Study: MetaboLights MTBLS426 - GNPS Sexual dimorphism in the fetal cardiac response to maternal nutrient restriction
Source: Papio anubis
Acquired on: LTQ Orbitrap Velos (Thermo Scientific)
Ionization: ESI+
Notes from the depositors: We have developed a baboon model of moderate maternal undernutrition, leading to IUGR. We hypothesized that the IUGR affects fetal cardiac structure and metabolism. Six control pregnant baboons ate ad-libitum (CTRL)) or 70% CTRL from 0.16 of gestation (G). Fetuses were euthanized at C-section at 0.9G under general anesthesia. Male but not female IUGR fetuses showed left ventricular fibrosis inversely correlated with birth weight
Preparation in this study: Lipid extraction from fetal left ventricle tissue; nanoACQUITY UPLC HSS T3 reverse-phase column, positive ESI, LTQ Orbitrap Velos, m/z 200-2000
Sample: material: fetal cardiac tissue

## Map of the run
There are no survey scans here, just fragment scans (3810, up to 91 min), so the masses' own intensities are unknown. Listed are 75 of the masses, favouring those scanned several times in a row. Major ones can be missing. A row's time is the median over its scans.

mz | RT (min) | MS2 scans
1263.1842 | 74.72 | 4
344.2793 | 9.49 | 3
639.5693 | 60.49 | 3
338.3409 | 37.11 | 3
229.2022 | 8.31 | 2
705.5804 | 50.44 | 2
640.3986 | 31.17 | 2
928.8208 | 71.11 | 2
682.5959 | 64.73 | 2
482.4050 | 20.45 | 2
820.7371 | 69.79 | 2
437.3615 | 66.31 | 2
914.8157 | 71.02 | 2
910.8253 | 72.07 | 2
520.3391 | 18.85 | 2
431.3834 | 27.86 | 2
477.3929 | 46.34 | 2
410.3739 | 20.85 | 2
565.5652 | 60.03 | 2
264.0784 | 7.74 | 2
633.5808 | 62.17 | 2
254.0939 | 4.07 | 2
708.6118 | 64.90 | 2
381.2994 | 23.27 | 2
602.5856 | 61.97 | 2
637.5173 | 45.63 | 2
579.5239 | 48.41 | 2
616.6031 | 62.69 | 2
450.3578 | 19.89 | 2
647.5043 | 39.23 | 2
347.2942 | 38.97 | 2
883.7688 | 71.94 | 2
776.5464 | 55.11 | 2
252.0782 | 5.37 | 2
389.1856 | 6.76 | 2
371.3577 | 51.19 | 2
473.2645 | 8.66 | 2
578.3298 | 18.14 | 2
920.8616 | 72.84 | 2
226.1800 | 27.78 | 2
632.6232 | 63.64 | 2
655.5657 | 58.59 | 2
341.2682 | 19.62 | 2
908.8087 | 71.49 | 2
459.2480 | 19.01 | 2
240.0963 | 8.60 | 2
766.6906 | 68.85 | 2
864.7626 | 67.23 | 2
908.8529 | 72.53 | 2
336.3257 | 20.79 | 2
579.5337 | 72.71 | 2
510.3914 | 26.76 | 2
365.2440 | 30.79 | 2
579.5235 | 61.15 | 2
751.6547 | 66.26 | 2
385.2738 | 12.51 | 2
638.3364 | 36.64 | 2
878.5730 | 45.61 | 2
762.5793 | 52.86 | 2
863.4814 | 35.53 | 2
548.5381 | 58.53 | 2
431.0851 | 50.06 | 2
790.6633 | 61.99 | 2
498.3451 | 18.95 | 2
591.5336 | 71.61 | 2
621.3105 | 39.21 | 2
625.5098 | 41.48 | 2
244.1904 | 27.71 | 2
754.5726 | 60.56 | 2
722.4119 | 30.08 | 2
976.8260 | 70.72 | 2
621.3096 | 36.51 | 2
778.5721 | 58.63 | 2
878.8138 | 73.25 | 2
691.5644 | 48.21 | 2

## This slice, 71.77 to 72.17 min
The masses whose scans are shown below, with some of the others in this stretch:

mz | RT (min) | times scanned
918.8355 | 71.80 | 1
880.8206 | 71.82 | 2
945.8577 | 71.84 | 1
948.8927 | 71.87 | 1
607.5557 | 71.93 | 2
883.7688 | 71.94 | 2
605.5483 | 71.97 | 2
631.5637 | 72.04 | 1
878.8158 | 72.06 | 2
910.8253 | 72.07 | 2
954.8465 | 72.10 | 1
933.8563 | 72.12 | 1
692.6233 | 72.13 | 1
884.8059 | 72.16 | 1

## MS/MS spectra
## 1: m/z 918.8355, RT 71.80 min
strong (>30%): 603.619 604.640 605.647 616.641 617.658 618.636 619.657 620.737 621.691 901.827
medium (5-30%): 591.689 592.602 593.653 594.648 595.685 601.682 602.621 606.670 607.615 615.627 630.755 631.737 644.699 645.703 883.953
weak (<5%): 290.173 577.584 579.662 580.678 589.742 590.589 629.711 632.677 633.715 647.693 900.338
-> Tentative composition C58H110NO6+. What was isolated is the M+2 isotope of that ion.

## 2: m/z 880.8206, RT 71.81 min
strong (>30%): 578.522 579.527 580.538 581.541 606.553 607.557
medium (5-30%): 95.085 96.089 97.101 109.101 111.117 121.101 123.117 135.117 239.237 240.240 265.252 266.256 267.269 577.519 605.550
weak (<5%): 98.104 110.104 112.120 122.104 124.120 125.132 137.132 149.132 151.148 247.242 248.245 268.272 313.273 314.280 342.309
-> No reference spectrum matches. Formula: undetermined. By mass alone: 123.117 C9H15+, 111.117 C8H15+, 109.101 C8H13+, 97.101 C7H13+, 95.085 C7H11+.

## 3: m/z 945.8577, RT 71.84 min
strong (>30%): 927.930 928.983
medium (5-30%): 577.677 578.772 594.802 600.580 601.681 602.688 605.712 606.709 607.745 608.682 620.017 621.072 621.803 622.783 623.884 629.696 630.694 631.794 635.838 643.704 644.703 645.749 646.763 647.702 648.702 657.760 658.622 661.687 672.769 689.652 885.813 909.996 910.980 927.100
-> Tentative composition C59H113N2O6+. This ion alone may not settle the call.

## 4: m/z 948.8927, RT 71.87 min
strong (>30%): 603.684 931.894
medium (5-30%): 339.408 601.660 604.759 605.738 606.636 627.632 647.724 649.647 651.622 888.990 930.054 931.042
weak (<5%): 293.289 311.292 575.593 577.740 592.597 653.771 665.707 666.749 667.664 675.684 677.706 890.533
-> Tentative composition C60H118NO6+.

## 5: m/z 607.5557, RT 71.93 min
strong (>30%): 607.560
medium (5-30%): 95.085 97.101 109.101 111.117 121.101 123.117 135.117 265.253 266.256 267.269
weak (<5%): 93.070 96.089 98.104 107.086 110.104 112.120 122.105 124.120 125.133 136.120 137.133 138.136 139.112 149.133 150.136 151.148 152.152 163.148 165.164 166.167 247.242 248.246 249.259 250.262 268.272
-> The ion is C39H73O4+. What was isolated is the M+2 isotope of that ion.

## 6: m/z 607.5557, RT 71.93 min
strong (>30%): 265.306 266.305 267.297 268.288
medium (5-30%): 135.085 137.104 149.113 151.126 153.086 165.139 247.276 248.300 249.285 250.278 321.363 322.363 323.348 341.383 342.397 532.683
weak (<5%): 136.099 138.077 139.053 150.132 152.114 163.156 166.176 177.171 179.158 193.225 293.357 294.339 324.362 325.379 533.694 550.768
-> Tentative composition C39H73O4+. What was isolated is the M+2 isotope of that ion.

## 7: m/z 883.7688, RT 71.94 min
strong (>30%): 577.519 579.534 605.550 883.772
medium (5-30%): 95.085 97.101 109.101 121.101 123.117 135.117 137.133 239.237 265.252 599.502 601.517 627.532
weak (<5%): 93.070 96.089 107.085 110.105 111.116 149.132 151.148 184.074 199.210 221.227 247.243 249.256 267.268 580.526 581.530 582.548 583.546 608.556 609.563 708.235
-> C55H104NaO6+; most likely C55H104O6 as [M+Na]+. No structure assigned. Likely class: Glycerolipids. This scan alone may not settle the call.

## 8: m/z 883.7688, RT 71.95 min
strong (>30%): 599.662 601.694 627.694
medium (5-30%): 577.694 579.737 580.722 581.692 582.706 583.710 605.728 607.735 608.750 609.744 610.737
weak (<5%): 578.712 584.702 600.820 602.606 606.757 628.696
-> The ion is C55H104NaO6+. This scan alone may not settle the call.

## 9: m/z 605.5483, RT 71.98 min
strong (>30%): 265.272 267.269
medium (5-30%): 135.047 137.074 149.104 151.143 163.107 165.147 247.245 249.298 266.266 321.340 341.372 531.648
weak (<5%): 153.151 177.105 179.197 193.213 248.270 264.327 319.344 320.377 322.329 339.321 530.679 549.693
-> Tentative composition C39H73O4+. Much of the strong signal is not assigned to this ion.

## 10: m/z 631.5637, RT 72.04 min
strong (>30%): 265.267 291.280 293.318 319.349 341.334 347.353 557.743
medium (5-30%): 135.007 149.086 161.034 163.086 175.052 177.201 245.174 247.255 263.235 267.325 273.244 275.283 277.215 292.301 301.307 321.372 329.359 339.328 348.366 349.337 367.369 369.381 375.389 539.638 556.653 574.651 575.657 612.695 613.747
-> Tentative composition C41H75O4+. This scan alone may not settle the call. Much of the strong signal is not assigned to this ion.

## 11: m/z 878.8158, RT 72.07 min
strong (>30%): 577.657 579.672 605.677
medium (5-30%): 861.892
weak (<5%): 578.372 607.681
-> Tentative composition C55H108NO6+.

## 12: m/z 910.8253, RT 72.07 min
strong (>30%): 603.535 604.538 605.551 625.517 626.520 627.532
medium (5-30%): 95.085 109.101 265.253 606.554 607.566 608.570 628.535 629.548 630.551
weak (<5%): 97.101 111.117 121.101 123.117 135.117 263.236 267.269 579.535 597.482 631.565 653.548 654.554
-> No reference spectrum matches. Formula: undetermined. By mass alone: 109.101 C8H13+, 95.085 C7H11+.

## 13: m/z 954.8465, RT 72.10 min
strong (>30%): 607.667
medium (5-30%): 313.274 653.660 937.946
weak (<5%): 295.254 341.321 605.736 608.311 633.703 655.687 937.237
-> Tentative composition C61H112NO6+.

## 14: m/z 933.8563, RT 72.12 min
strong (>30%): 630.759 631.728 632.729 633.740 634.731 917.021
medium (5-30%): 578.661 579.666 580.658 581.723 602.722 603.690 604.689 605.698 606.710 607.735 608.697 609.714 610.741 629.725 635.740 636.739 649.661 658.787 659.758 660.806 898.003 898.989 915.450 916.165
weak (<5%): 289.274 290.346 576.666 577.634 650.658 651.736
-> Tentative composition C58H113N2O6+. This ion alone may not settle the call.

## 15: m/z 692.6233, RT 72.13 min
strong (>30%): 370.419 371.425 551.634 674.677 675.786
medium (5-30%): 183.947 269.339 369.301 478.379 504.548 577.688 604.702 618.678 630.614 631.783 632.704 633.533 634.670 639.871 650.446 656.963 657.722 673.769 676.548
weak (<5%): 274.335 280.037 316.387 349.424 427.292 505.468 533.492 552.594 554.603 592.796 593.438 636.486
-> Likely inorganic or metal-containing ion.

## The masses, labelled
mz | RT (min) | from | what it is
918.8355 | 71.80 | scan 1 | perhaps an isotope peak of C58H110NO6+
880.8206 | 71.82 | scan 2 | unknown
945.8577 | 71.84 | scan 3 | tentatively C59H113N2O6+
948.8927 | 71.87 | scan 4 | tentatively C60H118NO6+
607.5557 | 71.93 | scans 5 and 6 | perhaps an isotope peak of C39H73O4+
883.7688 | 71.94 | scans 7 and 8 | probably C55H104O6 [M+Na]+
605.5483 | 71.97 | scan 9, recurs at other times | tentatively C39H73O4+ (the spectrum may be mixed) (perhaps background, or a peak's tail)
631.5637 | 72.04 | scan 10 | tentatively C41H75O4+ (the spectrum may be mixed)
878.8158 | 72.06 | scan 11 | tentatively C55H108NO6+
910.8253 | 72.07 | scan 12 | unknown
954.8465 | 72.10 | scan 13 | tentatively C61H112NO6+
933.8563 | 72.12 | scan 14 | tentatively C58H113N2O6+
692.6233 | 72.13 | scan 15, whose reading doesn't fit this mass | unknown
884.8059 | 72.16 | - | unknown